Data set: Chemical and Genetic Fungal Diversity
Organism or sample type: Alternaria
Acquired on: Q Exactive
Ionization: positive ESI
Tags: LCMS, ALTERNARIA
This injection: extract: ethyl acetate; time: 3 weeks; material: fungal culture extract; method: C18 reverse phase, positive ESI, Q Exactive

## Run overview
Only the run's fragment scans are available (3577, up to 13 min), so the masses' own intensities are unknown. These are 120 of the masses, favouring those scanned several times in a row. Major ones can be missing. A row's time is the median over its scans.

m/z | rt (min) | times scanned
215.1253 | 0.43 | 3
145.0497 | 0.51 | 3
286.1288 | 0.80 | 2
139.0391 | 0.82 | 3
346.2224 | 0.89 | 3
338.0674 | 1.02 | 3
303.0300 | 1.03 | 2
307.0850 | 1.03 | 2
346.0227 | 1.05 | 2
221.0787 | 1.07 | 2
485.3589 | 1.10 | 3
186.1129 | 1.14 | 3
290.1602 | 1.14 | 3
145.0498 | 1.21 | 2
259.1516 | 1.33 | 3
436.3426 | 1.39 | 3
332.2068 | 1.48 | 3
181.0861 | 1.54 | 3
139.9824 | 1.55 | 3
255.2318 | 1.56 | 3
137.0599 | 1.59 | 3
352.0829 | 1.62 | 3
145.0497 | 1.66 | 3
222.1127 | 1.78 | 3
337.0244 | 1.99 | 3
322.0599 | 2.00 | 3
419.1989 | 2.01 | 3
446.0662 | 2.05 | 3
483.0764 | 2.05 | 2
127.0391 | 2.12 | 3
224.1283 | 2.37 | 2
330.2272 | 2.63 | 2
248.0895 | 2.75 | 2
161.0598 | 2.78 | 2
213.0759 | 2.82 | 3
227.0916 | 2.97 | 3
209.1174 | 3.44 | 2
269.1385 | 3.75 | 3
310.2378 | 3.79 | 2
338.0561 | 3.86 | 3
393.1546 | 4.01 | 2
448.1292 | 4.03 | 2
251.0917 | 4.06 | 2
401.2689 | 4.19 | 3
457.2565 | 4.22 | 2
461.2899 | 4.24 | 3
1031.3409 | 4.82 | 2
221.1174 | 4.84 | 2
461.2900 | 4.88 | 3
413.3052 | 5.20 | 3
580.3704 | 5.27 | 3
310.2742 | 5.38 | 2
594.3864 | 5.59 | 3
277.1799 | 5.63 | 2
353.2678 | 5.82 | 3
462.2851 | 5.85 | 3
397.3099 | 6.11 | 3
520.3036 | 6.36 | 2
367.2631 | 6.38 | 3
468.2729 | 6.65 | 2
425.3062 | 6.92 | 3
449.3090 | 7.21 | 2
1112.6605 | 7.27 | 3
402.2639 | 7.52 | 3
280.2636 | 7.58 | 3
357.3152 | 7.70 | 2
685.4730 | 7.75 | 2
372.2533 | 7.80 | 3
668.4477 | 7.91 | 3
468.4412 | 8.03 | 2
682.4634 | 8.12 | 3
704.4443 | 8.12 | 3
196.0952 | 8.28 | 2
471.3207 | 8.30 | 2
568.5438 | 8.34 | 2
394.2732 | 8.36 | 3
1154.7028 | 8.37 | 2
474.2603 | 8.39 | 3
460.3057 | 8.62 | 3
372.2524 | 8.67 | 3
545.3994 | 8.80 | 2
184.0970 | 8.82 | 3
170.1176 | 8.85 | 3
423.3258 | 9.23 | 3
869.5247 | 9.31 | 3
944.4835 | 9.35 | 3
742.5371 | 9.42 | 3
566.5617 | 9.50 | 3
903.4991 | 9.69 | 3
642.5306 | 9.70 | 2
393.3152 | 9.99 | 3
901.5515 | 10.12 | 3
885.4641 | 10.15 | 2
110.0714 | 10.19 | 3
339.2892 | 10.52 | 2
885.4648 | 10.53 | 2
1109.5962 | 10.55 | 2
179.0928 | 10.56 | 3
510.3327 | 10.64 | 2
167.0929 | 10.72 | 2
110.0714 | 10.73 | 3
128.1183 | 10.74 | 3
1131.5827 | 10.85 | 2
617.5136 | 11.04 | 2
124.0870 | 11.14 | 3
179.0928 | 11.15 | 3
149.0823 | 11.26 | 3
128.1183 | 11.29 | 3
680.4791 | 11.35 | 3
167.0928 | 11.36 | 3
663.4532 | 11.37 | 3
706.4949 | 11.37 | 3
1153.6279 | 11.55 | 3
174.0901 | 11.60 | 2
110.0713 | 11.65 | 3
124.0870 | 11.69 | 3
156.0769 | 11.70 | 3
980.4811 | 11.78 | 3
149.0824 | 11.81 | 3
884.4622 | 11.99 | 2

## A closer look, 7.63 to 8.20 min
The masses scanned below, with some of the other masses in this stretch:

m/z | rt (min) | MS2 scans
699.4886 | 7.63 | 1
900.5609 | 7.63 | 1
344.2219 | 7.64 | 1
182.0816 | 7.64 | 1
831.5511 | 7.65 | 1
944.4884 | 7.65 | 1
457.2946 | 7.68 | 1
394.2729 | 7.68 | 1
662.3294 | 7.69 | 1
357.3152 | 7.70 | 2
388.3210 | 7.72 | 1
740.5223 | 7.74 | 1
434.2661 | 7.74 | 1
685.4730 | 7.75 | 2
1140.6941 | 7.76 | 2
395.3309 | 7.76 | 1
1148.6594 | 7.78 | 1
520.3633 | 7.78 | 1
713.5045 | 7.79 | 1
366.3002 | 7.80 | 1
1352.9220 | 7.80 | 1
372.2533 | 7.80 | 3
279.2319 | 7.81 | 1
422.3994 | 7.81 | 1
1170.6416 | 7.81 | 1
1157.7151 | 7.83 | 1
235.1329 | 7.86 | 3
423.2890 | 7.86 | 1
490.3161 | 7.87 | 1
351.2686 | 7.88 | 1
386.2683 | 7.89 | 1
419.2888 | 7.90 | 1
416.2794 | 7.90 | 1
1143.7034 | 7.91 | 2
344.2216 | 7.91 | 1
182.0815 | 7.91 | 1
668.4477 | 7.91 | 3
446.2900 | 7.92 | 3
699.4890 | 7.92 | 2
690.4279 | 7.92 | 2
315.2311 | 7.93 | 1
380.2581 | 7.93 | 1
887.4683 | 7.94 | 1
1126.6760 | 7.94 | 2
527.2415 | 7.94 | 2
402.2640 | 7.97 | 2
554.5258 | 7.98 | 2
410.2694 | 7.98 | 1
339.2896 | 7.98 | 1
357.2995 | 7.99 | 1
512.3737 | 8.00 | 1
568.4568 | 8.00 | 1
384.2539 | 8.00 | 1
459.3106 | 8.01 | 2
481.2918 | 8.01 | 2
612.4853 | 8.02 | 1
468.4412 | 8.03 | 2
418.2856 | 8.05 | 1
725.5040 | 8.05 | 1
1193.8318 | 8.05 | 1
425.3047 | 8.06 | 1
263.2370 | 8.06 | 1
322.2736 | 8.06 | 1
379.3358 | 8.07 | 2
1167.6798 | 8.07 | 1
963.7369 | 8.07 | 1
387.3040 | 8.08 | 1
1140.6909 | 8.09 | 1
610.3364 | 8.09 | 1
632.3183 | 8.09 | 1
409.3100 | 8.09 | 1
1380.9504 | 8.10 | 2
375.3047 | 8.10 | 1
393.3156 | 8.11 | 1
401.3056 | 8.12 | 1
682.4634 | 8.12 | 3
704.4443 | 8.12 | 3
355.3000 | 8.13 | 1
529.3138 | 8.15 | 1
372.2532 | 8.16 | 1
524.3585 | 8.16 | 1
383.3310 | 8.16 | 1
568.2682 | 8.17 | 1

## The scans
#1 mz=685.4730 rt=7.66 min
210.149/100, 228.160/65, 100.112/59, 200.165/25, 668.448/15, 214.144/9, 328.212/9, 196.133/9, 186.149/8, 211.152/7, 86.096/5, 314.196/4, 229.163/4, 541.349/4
Ion C35H65N4O9+, likely [M+NH4]+ of C35H61N3O9; structure open. Estimated probability 0.98. Class: Peptidomimetics.
Candidates for C35H61N3O9 [M+NH4]+, with the chance of each: Enniatin A1, CCC(C)C1C(=O)OC(C(C)C)C(=O)N(C)C(C(C)CC)C(=O)OC(C(C)C)C(=O)N(C)C(C(C)C)C(=O)OC(C(C)C)C(=O)N1C 10% | CCC(C)C1C(=O)OC(C(C)C)C(=O)N(C)C(CC(C)C)C(=O)OC(C(C)C)C(=O)N(C)C(C(C)C)C(=O)OC(C(C)C)C(=O)N1C 3% | other 87%
Peak formulas, by exact mass: 86.096: C5H12N+ | 100.112: C6H14N+ | 186.149: C10H20NO2+ | 196.133: C11H18NO2+ | 200.165: C11H22NO2+ | 210.149: C12H20NO2+ | 214.144: C11H20NO3+ | 228.160: C12H22NO3+ | 314.196: C16H28NO5+ | 328.212: C17H30NO5+ | 541.349: C28H49N2O8+ | 668.448: C35H62N3O9+ (NH3 lost)

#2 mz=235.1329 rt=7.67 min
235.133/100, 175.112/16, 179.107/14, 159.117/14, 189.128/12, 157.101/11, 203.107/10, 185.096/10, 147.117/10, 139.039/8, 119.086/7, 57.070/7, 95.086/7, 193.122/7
Composition C14H19O3+; not identified further. Estimated probability 1.00.
Peak formulas, by exact mass: 57.070: C4H9+ | 95.086: C7H11+ | 119.086: C9H11+ | 139.039: C7H7O3+ (C7H12 lost) | 147.117: C11H15+ (C3H4O3 lost) | 157.101: C12H13+ (C2H6O3 lost) | 159.117: C12H15+ (C2H4O3 lost) | 175.112: C12H15O+ (C2H4O2 lost) | 179.107: C11H15O2+ (C3H4O lost) | 185.096: C13H13O+ | 189.128: C13H17O+ (CH2O2 lost) | 193.122: C12H17O2+ (C2H2O lost) | 203.107: C13H15O2+ (CH4O lost) | 235.133: C14H19O3+ (precursor)

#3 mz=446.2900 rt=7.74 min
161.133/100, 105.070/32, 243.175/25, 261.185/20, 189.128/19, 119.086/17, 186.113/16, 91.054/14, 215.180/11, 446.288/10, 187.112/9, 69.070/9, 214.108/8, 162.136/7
Composition C26H40NO5+; not identified further. Estimated probability 0.99.
Peak formulas, by exact mass: 69.070: C5H9+ | 91.054: C7H7+ | 105.070: C8H9+ | 119.086: C9H11+ | 161.133: C12H17+ | 186.113: C9H16NO3+ | 187.112: C13H15O+ | 189.128: C13H17O+ | 214.108: C10H16NO4+ | 215.180: C16H23+ | 243.175: C17H23O+ | 261.185: C17H25O2+ | 446.288: C26H40NO5+ (precursor)

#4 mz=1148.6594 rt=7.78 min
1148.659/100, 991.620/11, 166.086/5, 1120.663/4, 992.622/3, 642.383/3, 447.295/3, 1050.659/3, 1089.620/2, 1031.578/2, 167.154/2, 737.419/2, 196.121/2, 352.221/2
Tentative composition C57H91N9NaO14+. Estimated probability 0.83. Class: Peptidomimetics.
Peak formulas, by exact mass: 166.086: C9H12NO2+ | 167.154: C10H19N2+ | 196.121: C10H16N2O2+• | 1120.663: C56H91N9NaO13+ (CO lost) | 1148.659: C57H91N9NaO14+ (precursor)

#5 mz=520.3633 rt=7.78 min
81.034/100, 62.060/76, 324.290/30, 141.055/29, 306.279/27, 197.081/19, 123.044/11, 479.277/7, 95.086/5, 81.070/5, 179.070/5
Ranked ion formulas (unconfirmed): C30H50NO6+, score 0.90. Under C30H50NO6+: fragment formulas: 324.290 C20H38NO2+, 306.279 C20H36NO+, 197.081 C10H13O4+, 179.070 C10H11O3+, 141.055 C7H9O3+, 123.044 C7H7O2+, 95.086 C7H11+, 81.070 C6H9+, 81.034 C5H5O+, 62.060 C2H8NO+.

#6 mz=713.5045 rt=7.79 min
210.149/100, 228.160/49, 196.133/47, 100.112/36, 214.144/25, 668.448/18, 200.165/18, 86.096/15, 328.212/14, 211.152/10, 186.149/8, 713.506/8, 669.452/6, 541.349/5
Mass differences fit C2H7N to 668.448. Low-mass fragments fit 100.112 C6H14N+, 86.096 C5H12N+.

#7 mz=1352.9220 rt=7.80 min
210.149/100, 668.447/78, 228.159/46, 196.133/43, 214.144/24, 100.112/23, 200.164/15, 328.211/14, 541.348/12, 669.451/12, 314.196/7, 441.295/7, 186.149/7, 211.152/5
[2M+NH4]+ of C35H61N3O9; a weak lead is CCC(C)C1C(=O)OC(C(C)C)C(=O)N(C)C(CC(C)C)C(=O)OC(C(C)C)C(=O)N(C)C(C(C)C)C(=O)OC(C(C)C)C(=O)N1C or something close to it. Estimated probability 0.52. Class: Peptidomimetics. This ion alone may not settle the call.
Peak formulas, by exact mass: 100.112: C6H14N+ | 186.149: C10H20NO2+ | 196.133: C11H18NO2+ | 200.164: C11H22NO2+ | 210.149: C12H20NO2+ | 214.144: C11H20NO3+ | 228.159: C12H22NO3+ | 314.196: C16H28NO5+ | 328.211: C17H30NO5+ | 441.295: C23H41N2O6+

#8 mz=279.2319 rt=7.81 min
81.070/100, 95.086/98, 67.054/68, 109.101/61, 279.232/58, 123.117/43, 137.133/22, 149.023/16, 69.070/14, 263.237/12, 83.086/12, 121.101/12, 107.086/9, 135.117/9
Composition C18H31O2+; not identified further. Estimated probability 1.00. Class: Fatty Acyls.
Peak formulas, by exact mass: 67.054: C5H7+ | 69.070: C5H9+ | 81.070: C6H9+ | 83.086: C6H11+ | 95.086: C7H11+ | 107.086: C8H11+ | 109.101: C8H13+ | 121.101: C9H13+ | 123.117: C9H15+ | 135.117: C10H15+ | 137.133: C10H17+ | 279.232: C18H31O2+ (precursor)

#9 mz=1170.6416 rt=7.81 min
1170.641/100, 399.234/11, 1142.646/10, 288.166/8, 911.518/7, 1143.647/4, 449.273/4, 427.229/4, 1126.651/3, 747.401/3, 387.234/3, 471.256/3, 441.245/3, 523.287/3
Mass differences fit CO to 1142.646, CO2 to 1126.651.

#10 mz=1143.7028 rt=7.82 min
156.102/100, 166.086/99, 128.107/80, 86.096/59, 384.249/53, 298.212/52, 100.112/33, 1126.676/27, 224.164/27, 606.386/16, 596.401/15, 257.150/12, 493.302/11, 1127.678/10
[M+NH4]+ of C57H91N9O14; a weak lead is SDZ 90-215, CCC(C)C1C(=O)N(C)C(C(C)CC)C(=O)NCC(=O)N(C)C(C(C)C)C(=O)NC(Cc2ccc(OC)cc2)C(=O)OC(C)C(=O)N2CCCCC2C(=O)N(C)C(C(C)C)C(=O)NC(C(C)C)C(=O)N(C)C(CC(=O)O)C(=O)N1C or something close to it. Estimated probability 0.51. Class: Peptidomimetics.
Candidates for C57H91N9O14 [M+NH4]+, with the chance of each: SDZ 90-215, CCC(C)C1C(=O)N(C)C(C(C)CC)C(=O)NCC(=O)N(C)C(C(C)C)C(=O)NC(Cc2ccc(OC)cc2)C(=O)OC(C)C(=O)N2CCCCC2C(=O)N(C)C(C(C)C)C(=O)NC(C(C)C)C(=O)N(C)C(CC(=O)O)C(=O)N1C 38% | other 62%
Peak formulas, by exact mass: 86.096: C5H12N+ | 100.112: C6H14N+ | 128.107: C7H14NO+ | 156.102: C8H14NO2+ | 166.086: C9H12NO2+ | 224.164: C13H22NO2+ | 257.150: C12H21N2O4+ | 298.212: C15H28N3O3+ | 384.249: C19H34N3O5+ | 1126.676: C57H92N9O14+ (NH3 lost)

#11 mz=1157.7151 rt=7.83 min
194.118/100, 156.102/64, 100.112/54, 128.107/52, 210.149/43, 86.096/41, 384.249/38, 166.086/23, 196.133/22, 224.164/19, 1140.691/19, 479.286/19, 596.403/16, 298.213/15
Tentative composition C58H97N10O14+. This ion alone may not settle the call. Estimated probability 0.83.
Peak formulas, by exact mass: 86.096: C5H12N+ | 100.112: C6H14N+ | 128.107: C7H14NO+ | 156.102: C8H14NO2+ | 166.086: C9H12NO2+ | 194.118: C11H16NO2+ | 196.133: C11H18NO2+ | 210.149: C12H20NO2+ | 224.164: C13H22NO2+ | 298.213: C15H28N3O3+ | 384.249: C19H34N3O5+ | 1140.691: C58H94N9O14+ (NH3 lost)

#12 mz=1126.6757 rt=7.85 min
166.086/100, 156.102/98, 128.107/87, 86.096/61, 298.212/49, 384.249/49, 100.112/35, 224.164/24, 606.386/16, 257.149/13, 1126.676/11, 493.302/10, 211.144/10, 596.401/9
Appears at about the same time as scan 10, and together they fit one molecule, C57H91N9O14, as [M+NH4]+ there and [M+H]+ here. [M+H]+ of C57H91N9O14; a weak lead is SDZ 90-215, CCC(C)C1C(=O)N(C)C(C(C)CC)C(=O)NCC(=O)N(C)C(C(C)C)C(=O)NC(Cc2ccc(OC)cc2)C(=O)OC(C)C(=O)N2CCCCC2C(=O)N(C)C(C(C)C)C(=O)NC(C(C)C)C(=O)N(C)C(CC(=O)O)C(=O)N1C or something close to it. Estimated probability 0.52.
Candidates for C57H91N9O14 [M+H]+, with the chance of each: SDZ 90-215, CCC(C)C1C(=O)N(C)C(C(C)CC)C(=O)NCC(=O)N(C)C(C(C)C)C(=O)NC(Cc2ccc(OC)cc2)C(=O)OC(C)C(=O)N2CCCCC2C(=O)N(C)C(C(C)C)C(=O)NC(C(C)C)C(=O)N(C)C(CC(=O)O)C(=O)N1C 39% | other 61%
Peak formulas, by exact mass: 86.096: C5H12N+ | 100.112: C6H14N+ | 128.107: C7H14NO+ | 156.102: C8H14NO2+ | 166.086: C9H12NO2+ | 211.144: C11H19N2O2+ | 224.164: C13H22NO2+ | 257.149: C12H21N2O4+ | 298.212: C15H28N3O3+ | 384.249: C19H34N3O5+ | 1126.676: C57H92N9O14+ (precursor)

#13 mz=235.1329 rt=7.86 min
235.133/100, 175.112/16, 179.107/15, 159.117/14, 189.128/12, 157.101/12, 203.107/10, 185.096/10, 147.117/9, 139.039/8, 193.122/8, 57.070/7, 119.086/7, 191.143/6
Composition C14H19O3+; not identified further. Estimated probability 1.00.
Peak formulas, by exact mass: 57.070: C4H9+ | 119.086: C9H11+ | 139.039: C7H7O3+ (C7H12 lost) | 147.117: C11H15+ (C3H4O3 lost) | 157.101: C12H13+ (C2H6O3 lost) | 159.117: C12H15+ (C2H4O3 lost) | 175.112: C12H15O+ (C2H4O2 lost) | 179.107: C11H15O2+ (C3H4O lost) | 185.096: C13H13O+ | 189.128: C13H17O+ (CH2O2 lost) | 191.143: C13H19O+ (CO2 lost) | 193.122: C12H17O2+ (C2H2O lost) | 203.107: C13H15O2+ (CH4O lost) | 235.133: C14H19O3+ (precursor)

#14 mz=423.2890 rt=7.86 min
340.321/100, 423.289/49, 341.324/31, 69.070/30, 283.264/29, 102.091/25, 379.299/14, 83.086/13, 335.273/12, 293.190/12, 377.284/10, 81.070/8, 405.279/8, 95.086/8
Tentative composition C28H39O3+. A better scan would help confirm this.

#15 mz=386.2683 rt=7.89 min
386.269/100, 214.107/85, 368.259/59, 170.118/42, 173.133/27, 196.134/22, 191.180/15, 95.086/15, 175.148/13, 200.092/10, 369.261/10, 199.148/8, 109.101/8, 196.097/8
Ion C24H36NO3+, likely [M+H]+ of C24H35NO3; structure open. Estimated probability 0.90.
Peak formulas, by exact mass: 95.086: C7H11+ | 109.101: C8H13+ | 170.118: C9H16NO2+ | 173.133: C13H17+ | 175.148: C13H19+ | 191.180: C14H23+ | 196.097: C10H14NO3+ | 196.134: C11H18NO2+ | 199.148: C15H19+ | 368.259: C24H34NO2+ (H2O lost) | 386.269: C24H36NO3+ (precursor)

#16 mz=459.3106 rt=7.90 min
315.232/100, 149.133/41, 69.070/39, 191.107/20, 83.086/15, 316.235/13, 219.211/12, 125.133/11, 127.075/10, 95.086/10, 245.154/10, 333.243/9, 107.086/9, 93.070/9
[M+H]+ of C28H42O5; a weak lead is Chaxine B, CC(C)C(C)C=CC(C)C1CCC2C(=CC(=O)OC3(C)CCC(O)CC3=O)C(=O)CCC21C or something close to it. Estimated probability 0.51.
Candidates for C28H42O5 [M+H]+, with the chance of each: Chaxine B, CC(C)C(C)C=CC(C)C1CCC2C(=CC(=O)OC3(C)CCC(O)CC3=O)C(=O)CCC21C 41% | CC(C)C(C)C=CC(C)C1CCC2C(=CC(=O)OC3CCC(C)(O)C(=O)C3)C(=O)CCC21C 16% | other 43%
Peak formulas, by exact mass: 69.070: C5H9+ | 83.086: C6H11+ | 93.070: C7H9+ | 95.086: C7H11+ | 107.086: C8H11+ | 125.133: C9H17+ | 127.075: C7H11O2+ | 149.133: C11H17+ | 191.107: C12H15O2+ | 219.211: C16H27+ | 245.154: C16H21O2+ | 315.232: C21H31O2+ | 333.243: C21H33O3+

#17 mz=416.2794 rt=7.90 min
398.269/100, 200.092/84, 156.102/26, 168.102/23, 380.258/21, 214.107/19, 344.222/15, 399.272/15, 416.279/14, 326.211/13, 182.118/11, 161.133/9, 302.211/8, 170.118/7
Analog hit: a known compound | CCC(C)c1c(O)c(C(=O)C2C3C(C)CC(C)CC3C=CC2C2(C)OC2C)c(O)n1C | [M+H]+ | delta -14.0157 | -CH2. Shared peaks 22, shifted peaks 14. That gives C25H37NO4 ([M+H]+). Likely change: one CH2 fewer (demethylated form or lower homolog). Treat the relationship as a lead only.
Peak formulas, by exact mass: 156.102: C8H14NO2+ | 161.133: C12H17+ | 168.102: C9H14NO2+ | 170.118: C9H16NO2+ | 182.118: C10H16NO2+ | 200.092: C9H14NO4+ | 214.107: C10H16NO4+ | 302.211: C19H28NO2+ | 326.211: C21H28NO2+ (C4H10O2 lost) | 344.222: C21H30NO3+ (C4H8O lost) | 380.258: C25H34NO2+ (2 H2O lost) | 398.269: C25H36NO3+ (H2O lost) | 416.279: C25H38NO4+ (precursor)

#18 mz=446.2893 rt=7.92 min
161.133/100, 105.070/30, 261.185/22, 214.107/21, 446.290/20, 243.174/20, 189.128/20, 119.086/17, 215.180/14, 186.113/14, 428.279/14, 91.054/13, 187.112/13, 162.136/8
Composition C26H40NO5+; not identified further. Estimated probability 0.99.
Peak formulas, by exact mass: 91.054: C7H7+ | 105.070: C8H9+ | 119.086: C9H11+ | 161.133: C12H17+ | 186.113: C9H16NO3+ | 187.112: C13H15O+ | 189.128: C13H17O+ | 214.107: C10H16NO4+ | 215.180: C16H23+ | 243.174: C17H23O+ | 261.185: C17H25O2+ | 428.279: C26H38NO4+ (H2O lost) | 446.290: C26H40NO5+ (precursor)

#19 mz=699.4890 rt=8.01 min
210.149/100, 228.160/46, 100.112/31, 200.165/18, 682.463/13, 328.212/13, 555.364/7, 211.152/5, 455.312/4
[M+NH4]+ of Enniatin A (C36H63N3O9); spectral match. CCC(C)C1C(=O)OC(C(C)C)C(=O)N(C)C(C(C)CC)C(=O)OC(C(C)C)C(=O)N(C)C(C(C)CC)C(=O)OC(C(C)C)C(=O)N1C Isomers are not excluded.
Peak formulas, by exact mass: 100.112: C6H14N+ | 200.165: C11H22NO2+ | 210.149: C12H20NO2+ | 228.160: C12H22NO3+ | 328.212: C17H30NO5+ | 455.312: C24H43N2O6+ | 555.364: C29H51N2O8+ | 682.463: C36H64N3O9+ (NH3 lost)

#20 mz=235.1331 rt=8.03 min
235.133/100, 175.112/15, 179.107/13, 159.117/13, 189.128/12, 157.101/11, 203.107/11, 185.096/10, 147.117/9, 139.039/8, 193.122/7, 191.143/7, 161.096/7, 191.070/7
Composition C14H19O3+; not identified further. Estimated probability 1.00.
Peak formulas, by exact mass: 139.039: C7H7O3+ (C7H12 lost) | 147.117: C11H15+ (C3H4O3 lost) | 157.101: C12H13+ (C2H6O3 lost) | 159.117: C12H15+ (C2H4O3 lost) | 161.096: C11H13O+ (C3H6O2 lost) | 175.112: C12H15O+ (C2H4O2 lost) | 179.107: C11H15O2+ (C3H4O lost) | 185.096: C13H13O+ | 189.128: C13H17O+ (CH2O2 lost) | 191.070: C11H11O3+ (C3H8 lost) | 191.143: C13H19O+ (CO2 lost) | 193.122: C12H17O2+ (C2H2O lost) | 203.107: C13H15O2+ (CH4O lost) | 235.133: C14H19O3+ (precursor)

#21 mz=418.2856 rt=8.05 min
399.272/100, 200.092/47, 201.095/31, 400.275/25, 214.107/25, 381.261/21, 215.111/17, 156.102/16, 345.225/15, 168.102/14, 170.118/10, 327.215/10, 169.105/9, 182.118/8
Low-mass fragments fit 170.118 C9H16NO2+, 156.102 C8H14NO2+.

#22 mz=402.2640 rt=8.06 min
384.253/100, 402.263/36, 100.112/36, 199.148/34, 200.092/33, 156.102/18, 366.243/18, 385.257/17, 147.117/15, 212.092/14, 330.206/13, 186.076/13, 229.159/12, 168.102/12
Ion C24H36NO4+, likely [M+H]+ of C24H35NO4; structure open. Estimated probability 0.97.
Peak formulas, by exact mass: 100.112: C6H14N+ | 147.117: C11H15+ | 156.102: C8H14NO2+ | 168.102: C9H14NO2+ | 186.076: C8H12NO4+ | 199.148: C15H19+ | 200.092: C9H14NO4+ | 212.092: C10H14NO4+ | 229.159: C16H21O+ | 330.206: C20H28NO3+ (C4H8O lost) | 366.243: C24H32NO2+ (2 H2O lost) | 384.253: C24H34NO3+ (H2O lost) | 402.263: C24H36NO4+ (precursor)

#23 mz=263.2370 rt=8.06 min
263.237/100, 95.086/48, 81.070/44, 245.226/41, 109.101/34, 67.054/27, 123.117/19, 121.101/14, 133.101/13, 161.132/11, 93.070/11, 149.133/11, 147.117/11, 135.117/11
Composition C18H31O+; not identified further. Estimated probability 1.00. Class: Fatty Acyls.
Peak formulas, by exact mass: 67.054: C5H7+ | 81.070: C6H9+ | 93.070: C7H9+ | 95.086: C7H11+ | 109.101: C8H13+ | 121.101: C9H13+ | 123.117: C9H15+ | 133.101: C10H13+ | 135.117: C10H15+ | 147.117: C11H15+ | 149.133: C11H17+ | 161.132: C12H17+ | 245.226: C18H29+ (H2O lost) | 263.237: C18H31O+ (precursor)

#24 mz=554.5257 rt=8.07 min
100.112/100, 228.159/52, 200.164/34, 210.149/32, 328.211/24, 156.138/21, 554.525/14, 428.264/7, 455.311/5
Ranked ion formulas (unconfirmed): C33H68N3O3+, score 0.54. The first would be C33H67N3O3 as [M+H]+. Under C33H68N3O3+: fragment formulas: 228.159 C12H22NO3+, 210.149 C12H20NO2+, 200.164 C11H22NO2+, 156.138 C9H18NO+, 100.112 C6H14N+.

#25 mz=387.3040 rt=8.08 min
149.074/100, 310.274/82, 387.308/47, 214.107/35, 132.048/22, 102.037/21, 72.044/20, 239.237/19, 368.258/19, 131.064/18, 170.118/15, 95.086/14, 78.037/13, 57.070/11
Ion C21H43N2O2S+, likely [M+H]+ of C21H42N2O2S; structure open. Estimated probability 0.80.
Candidates for C21H42N2O2S [M+H]+, with the chance of each: CCCCCCCCCCCCCCCC(=O)NCCC(=O)NCCS (in silico) 14% | other 86%
Peak formulas, by exact mass: 57.070: C4H9+ | 72.044: C3H6NO+ | 78.037: C2H8NS+ | 95.086: C7H11+ | 102.037: C4H8NS+ | 131.064: C5H11N2S+ | 132.048: C5H10NOS+ | 149.074: C5H13N2OS+ | 170.118: C9H16NO2+ | 239.237: C16H31O+ | 310.274: C19H36NO2+ (C2H7NS lost) | 387.308: C21H43N2O2S+ (precursor)

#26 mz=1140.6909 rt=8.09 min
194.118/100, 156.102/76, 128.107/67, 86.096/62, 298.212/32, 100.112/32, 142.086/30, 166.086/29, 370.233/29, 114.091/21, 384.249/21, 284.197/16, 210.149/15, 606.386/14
Ion C58H94N9O14+, likely [M+H]+ of C58H93N9O14; structure open. Estimated probability 0.97. Class: Peptidomimetics.
Candidates for C58H93N9O14 [M+H]+, with the chance of each: Clavariopsin E, CCC(C)C1C(=O)N(C)C(C(C)C)C(O)=NCC(=O)N(C)C(C(C)C)C(O)=NC(Cc2ccc(OC)cc2)C(=O)OC(C(C)C)C(=O)N2CCCCC2C(=O)N(C)C(C(C)C)C(O)=NC(C(C)C)C(=O)N(C)C(CC(=O)O)C(=O)N1C 7% | Clavariopsin B, CCC(C)C1C(=O)N(C)C(C(C)CC)C(O)=NCC(=O)N(C)C(C(C)C)C(O)=NC(Cc2ccc(OC)cc2)C(=O)OC(C(C)C)C(=O)N2CCCCC2C(O)=NC(C(C)C)C(O)=NC(C(C)C)C(=O)N(C)C(CC(=O)O)C(=O)N1C 3% | other 90%
Peak formulas, by exact mass: 86.096: C5H12N+ | 100.112: C6H14N+ | 114.091: C6H12NO+ | 128.107: C7H14NO+ | 142.086: C7H12NO2+ | 156.102: C8H14NO2+ | 166.086: C9H12NO2+ | 194.118: C11H16NO2+ | 210.149: C12H20NO2+ | 284.197: C14H26N3O3+ | 298.212: C15H28N3O3+ | 370.233: C18H32N3O5+ | 384.249: C19H34N3O5+

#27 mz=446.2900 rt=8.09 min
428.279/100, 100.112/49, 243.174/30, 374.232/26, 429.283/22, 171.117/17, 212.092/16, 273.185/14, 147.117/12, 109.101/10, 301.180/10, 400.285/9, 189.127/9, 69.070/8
Composition C26H40NO5+; not identified further. Estimated probability 0.98.
Peak formulas, by exact mass: 69.070: C5H9+ | 100.112: C6H14N+ | 109.101: C8H13+ | 147.117: C11H15+ | 171.117: C13H15+ | 189.127: C13H17O+ | 212.092: C10H14NO4+ | 243.174: C17H23O+ | 273.185: C18H25O2+ | 301.180: C19H25O3+ | 374.232: C22H32NO4+ (C4H8O lost) | 400.285: C25H38NO3+ (CH2O2 lost) | 428.279: C26H38NO4+ (H2O lost)

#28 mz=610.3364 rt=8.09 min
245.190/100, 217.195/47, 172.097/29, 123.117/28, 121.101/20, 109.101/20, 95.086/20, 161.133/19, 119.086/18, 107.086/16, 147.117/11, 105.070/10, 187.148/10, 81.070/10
Low-mass fragments fit 172.097 C8H14NO3+, 161.133 C12H17+, 147.117 C11H15+, 123.117 C9H15+, 121.101 C9H13+, 119.086 C9H11+, 109.101 C8H13+, 107.086 C8H11+, 105.070 C8H9+, 95.086 C7H11+, 81.070 C6H9+. Ranked ion formulas (unconfirmed): C35H48NO8+, score 0.19.

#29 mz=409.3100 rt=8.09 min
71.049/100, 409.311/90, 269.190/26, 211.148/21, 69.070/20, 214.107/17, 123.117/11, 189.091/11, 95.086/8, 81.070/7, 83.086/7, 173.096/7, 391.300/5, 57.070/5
Composition C28H41O2+; not identified further. Estimated probability 0.96.
Peak formulas, by exact mass: 57.070: C4H9+ | 69.070: C5H9+ | 71.049: C4H7O+ | 81.070: C6H9+ | 83.086: C6H11+ | 95.086: C7H11+ | 123.117: C9H15+ | 173.096: C12H13O+ | 189.091: C12H13O2+ | 211.148: C16H19+ | 269.190: C19H25O+ | 391.300: C28H39O+ (H2O lost) | 409.311: C28H41O2+ (precursor)

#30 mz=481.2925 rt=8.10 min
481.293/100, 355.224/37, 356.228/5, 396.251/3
This mass peaks at the same time as that of scan 16, and together they fit one molecule, C28H42O5, as [M+H]+ there and [M+Na]+ here. That would make the ion C28H42NaO5+.
Peak formulas, by exact mass: 355.224: C21H32NaO3+ | 481.293: C28H42NaO5+ (precursor)

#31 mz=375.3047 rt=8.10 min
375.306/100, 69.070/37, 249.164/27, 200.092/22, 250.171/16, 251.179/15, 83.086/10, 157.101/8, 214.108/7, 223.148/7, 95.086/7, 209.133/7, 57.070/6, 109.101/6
Composition C28H39+; not identified further. Estimated probability 0.97.
Peak formulas, by exact mass: 57.070: C4H9+ | 69.070: C5H9+ | 83.086: C6H11+ | 95.086: C7H11+ | 109.101: C8H13+ | 157.101: C12H13+ | 209.133: C16H17+ | 223.148: C17H19+ | 249.164: C19H21+ | 250.171: C19H22+• | 251.179: C19H23+ | 375.306: C28H39+ (precursor)

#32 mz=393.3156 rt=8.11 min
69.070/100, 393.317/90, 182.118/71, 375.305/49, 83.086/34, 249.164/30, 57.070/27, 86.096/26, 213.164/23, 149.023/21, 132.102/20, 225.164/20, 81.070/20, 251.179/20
Mass differences fit H2O to 375.305. Low-mass fragments fit 132.102 C6H14NO2+, 86.096 C5H12N+, 83.086 C6H11+, 81.070 C6H9+, 69.070 C5H9+, 57.070 C4H9+. Often a marker: 86.096 (leucine or isoleucine immonium); isomers are possible.

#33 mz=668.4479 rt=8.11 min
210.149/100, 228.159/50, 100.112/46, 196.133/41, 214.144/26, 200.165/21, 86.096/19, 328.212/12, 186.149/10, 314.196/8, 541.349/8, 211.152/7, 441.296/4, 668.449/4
[M+H]+ of C35H61N3O9; a weak lead is CCC(C)C1C(=O)OC(C(C)C)C(=O)N(C)C(CC(C)C)C(=O)OC(C(C)C)C(=O)N(C)C(C(C)C)C(=O)OC(C(C)C)C(=O)N1C or something close to it. Estimated probability 0.53. Class: Peptidomimetics.
Peak formulas, by exact mass: 86.096: C5H12N+ | 100.112: C6H14N+ | 186.149: C10H20NO2+ | 196.133: C11H18NO2+ | 200.165: C11H22NO2+ | 210.149: C12H20NO2+ | 214.144: C11H20NO3+ | 228.159: C12H22NO3+ | 314.196: C16H28NO5+ | 328.212: C17H30NO5+ | 441.296: C23H41N2O6+ | 541.349: C28H49N2O8+ | 668.449: C35H62N3O9+ (precursor)

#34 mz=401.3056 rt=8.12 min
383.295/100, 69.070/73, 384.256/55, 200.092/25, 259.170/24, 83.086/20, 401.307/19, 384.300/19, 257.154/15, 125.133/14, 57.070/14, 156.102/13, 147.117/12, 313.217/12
Ion C26H41O3+, likely [M+H]+ of C26H40O3; structure open. Estimated probability 0.85.
Peak formulas, by exact mass: 57.070: C4H9+ | 69.070: C5H9+ | 83.086: C6H11+ | 125.133: C9H17+ | 147.117: C11H15+ | 257.154: C17H21O2+ | 259.170: C17H23O2+ | 313.217: C21H29O2+ (C5H12O lost) | 383.295: C26H39O2+ (H2O lost) | 401.307: C26H41O3+ (precursor)

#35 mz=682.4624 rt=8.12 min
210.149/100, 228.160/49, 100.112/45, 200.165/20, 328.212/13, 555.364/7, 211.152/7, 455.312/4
C36H63N3O9, seen as [M+H]+. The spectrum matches Enniatin A, CCC(C)C1C(=O)OC(C(C)C)C(=O)N(C)C(C(C)CC)C(=O)OC(C(C)C)C(=O)N(C)C(C(C)CC)C(=O)OC(C(C)C)C(=O)N1C (MSI level 2). Stereochemistry is not determined.
Peak formulas, by exact mass: 100.112: C6H14N+ | 200.165: C11H22NO2+ | 210.149: C12H20NO2+ | 228.160: C12H22NO3+ | 328.212: C17H30NO5+ | 455.312: C24H43N2O6+ | 555.364: C29H51N2O8+

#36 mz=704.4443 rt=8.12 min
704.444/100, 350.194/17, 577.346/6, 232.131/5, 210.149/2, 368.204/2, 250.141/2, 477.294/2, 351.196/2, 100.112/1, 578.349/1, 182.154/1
Elutes with scan 35, and together they fit one molecule, C36H63N3O9, as [M+H]+ there and [M+Na]+ here. Putatively Enniatin A (C36H63N3O9, [M+Na]+): CCC(C)C1C(=O)OC(C(C)C)C(=O)N(C)C(C(C)CC)C(=O)OC(C(C)C)C(=O)N(C)C(C(C)CC)C(=O)OC(C(C)C)C(=O)N1C No standard was run, so an isomer is possible. Class: Organic acids and derivatives > Peptidomimetics.
Peak formulas, by exact mass: 100.112: C6H14N+ | 182.154: C11H20NO+ | 210.149: C12H20NO2+ | 232.131: C12H19NNaO2+ | 250.141: C12H21NNaO3+ | 577.346: C29H50N2NaO8+ | 704.444: C36H63N3NaO9+ (precursor)

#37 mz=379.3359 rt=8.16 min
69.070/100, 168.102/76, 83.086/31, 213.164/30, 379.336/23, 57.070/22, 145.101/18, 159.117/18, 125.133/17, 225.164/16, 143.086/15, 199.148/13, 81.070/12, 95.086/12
Composition C28H43+; not identified further. Estimated probability 1.00. Class: Steroids and steroid derivatives.
Candidates, with the chance of each: Ergosterol, CC(C)C(C)C=CC(C)C1CCC2C3=CC=C4CC(O)CCC4(C)C3CCC21C as [M+H-H2O]+ 26% | CC(C)C(C)C=CC(C)C1CCC2C3C(O)C=C4CC(O)CCC4(C)C3CCC12C as [M+H-2H2O]+ 8% | CC1=C(C=CC2=CCCC3(C)C2CCC3C(C)C=CC(C)C(C)C)CC(O)CC1 as [M+H-H2O]+ 4% | ergosta-7,22-diene-3beta,6beta-diol, CC(C)C(C)C=CC(C)C1CCC2C3=CC(O)C4CC(O)CCC4(C)C3CCC21C as [M+H-2H2O]+ 3% | other 59%
Peak formulas, by exact mass: 57.070: C4H9+ | 69.070: C5H9+ | 81.070: C6H9+ | 83.086: C6H11+ | 95.086: C7H11+ | 125.133: C9H17+ | 143.086: C11H11+ | 145.101: C11H13+ | 159.117: C12H15+ | 199.148: C15H19+ | 213.164: C16H21+ | 225.164: C17H21+ | 379.336: C28H43+ (precursor)

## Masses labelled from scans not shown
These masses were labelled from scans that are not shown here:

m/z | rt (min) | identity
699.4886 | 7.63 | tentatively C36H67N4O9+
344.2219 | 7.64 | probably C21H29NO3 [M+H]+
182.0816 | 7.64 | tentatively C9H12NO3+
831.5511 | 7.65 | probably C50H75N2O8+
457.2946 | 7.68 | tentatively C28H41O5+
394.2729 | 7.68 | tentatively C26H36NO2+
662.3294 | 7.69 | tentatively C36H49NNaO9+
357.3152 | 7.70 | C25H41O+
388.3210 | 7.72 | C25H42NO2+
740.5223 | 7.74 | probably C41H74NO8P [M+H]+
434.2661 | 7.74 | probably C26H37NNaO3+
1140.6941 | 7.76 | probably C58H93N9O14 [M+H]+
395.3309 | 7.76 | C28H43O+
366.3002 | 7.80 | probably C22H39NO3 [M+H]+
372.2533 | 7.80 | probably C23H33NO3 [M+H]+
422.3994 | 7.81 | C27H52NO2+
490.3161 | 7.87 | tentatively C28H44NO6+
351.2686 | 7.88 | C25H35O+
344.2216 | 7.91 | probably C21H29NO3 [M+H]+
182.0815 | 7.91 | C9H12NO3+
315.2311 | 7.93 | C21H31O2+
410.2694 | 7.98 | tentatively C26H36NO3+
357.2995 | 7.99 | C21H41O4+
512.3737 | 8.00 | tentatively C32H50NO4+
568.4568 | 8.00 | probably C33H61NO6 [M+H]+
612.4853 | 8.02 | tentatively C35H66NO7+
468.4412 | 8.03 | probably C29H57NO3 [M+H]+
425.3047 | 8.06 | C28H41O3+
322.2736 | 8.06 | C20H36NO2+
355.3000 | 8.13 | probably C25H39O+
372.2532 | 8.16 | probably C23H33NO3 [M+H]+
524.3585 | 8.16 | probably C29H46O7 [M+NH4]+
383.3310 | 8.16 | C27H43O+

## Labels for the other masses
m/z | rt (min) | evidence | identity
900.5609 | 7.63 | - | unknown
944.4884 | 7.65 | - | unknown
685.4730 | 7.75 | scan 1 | probably C35H61N3O9 [M+NH4]+
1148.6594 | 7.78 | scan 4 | tentatively C57H91N9NaO14+
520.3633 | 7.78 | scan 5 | unknown
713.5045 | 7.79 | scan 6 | unknown
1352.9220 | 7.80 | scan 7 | tentatively CCC(C)C1C(=O)OC(C(C)C)C(=O)N(C)C(CC(C)C)C(=O)OC(C(C)C)C(=O)N(C)C(C(C)C)C(=O)OC(C(C)C)C(=O)N1C or an isomer, C35H61N3O9 [2M+NH4]+
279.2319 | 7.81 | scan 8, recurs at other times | C18H31O2+ (perhaps background, or a peak's tail)
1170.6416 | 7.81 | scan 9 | unknown
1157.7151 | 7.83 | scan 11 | tentatively C58H97N10O14+
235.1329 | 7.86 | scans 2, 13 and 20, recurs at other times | C14H19O3+ (perhaps background, or a peak's tail)
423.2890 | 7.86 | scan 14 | tentatively C28H39O3+
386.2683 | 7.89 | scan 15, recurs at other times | probably C24H35NO3 [M+H]+ (perhaps background, or a peak's tail)
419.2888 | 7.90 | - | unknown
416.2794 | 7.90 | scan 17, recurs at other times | probably C25H37NO4 [M+H]+ (perhaps background, or a peak's tail)
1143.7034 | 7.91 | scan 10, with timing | probably [M+NH4]+ of the molecule that gives 1126.6760 (tentatively SDZ 90-215 or an isomer)
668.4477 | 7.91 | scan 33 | tentatively CCC(C)C1C(=O)OC(C(C)C)C(=O)N(C)C(CC(C)C)C(=O)OC(C(C)C)C(=O)N(C)C(C(C)C)C(=O)OC(C(C)C)C(=O)N1C or an isomer, C35H61N3O9 [M+H]+
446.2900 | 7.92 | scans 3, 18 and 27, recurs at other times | C26H40NO5+ (perhaps background, or a peak's tail)
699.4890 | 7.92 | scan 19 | putatively Enniatin A or an isomer, C36H63N3O9 [M+NH4]+
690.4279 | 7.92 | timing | probably [M+Na]+ of the molecule that gives 668.4477 (C35H61N3O9)
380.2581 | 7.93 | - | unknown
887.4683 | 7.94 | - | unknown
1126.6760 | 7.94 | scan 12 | tentatively SDZ 90-215 or an isomer, C57H91N9O14 [M+H]+
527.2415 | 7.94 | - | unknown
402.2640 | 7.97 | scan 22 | probably C24H35NO4 [M+H]+
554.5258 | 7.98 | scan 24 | unknown
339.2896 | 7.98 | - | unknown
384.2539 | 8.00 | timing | probably [M+H-H2O]+ of the molecule that gives 402.2640 (C24H35NO4)
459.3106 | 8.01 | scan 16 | tentatively Chaxine B or an isomer, C28H42O5 [M+H]+
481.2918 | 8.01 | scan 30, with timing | probably [M+Na]+ of the molecule that gives 459.3106 (tentatively Chaxine B or an isomer)
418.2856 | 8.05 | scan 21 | unknown
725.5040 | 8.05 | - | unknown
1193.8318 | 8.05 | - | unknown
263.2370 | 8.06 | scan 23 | C18H31O+
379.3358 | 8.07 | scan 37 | C28H43+
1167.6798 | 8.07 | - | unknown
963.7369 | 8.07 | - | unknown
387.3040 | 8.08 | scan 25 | probably C21H42N2O2S [M+H]+
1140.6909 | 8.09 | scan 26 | probably C58H93N9O14 [M+H]+
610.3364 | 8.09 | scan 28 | unknown
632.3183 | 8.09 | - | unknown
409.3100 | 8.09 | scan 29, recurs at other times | C28H41O2+ (perhaps background, or a peak's tail)
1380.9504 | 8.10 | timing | probably [2M+NH4]+ of the molecule that gives 682.4634 (putatively Enniatin A or an isomer)
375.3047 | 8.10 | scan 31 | C28H39+
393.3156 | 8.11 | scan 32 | unknown
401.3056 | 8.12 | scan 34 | probably C26H40O3 [M+H]+
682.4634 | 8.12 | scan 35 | putatively Enniatin A or an isomer, C36H63N3O9 [M+H]+
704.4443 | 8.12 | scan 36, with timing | probably [M+Na]+ of the molecule that gives 682.4634 (putatively Enniatin A or an isomer)
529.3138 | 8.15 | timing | probably [M+Na]+ of the molecule that gives 524.3585 (C29H46O7)
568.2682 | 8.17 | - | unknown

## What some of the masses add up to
- At 7.91 min, 2 masses probably come from one molecule, tentatively CCC(C)C1C(=O)OC(C(C)C)C(=O)N(C)C(CC(C)C)C(=O)OC(C(C)C)C(=O)N(C)C(C(C)C)C(=O)OC(C(C)C)C(=O)N1C or an isomer (C35H61N3O9): 668.4477 [M+H]+ and 690.4279 [M+Na]+.
- At 7.94 min, 2 masses probably come from one molecule, tentatively SDZ 90-215 or an isomer (C57H91N9O14): 1126.6760 [M+H]+ and 1143.7034 [M+NH4]+.
- At 7.97 min, 2 masses probably come from one molecule, C24H35NO4: 402.2640 [M+H]+ and 384.2539 [M+H-H2O]+.
- At 8.01 min, 2 masses probably come from one molecule, tentatively Chaxine B or an isomer (C28H42O5): 459.3106 [M+H]+ and 481.2918 [M+Na]+.
- At 8.12 min, 3 masses probably come from one molecule, putatively Enniatin A or an isomer (C36H63N3O9): 682.4634 [M+H]+, 704.4443 [M+Na]+ and 1380.9504 [2M+NH4]+.
- At 8.16 min, 2 masses probably come from one molecule, C29H46O7: 524.3585 [M+NH4]+ and 529.3138 [M+Na]+.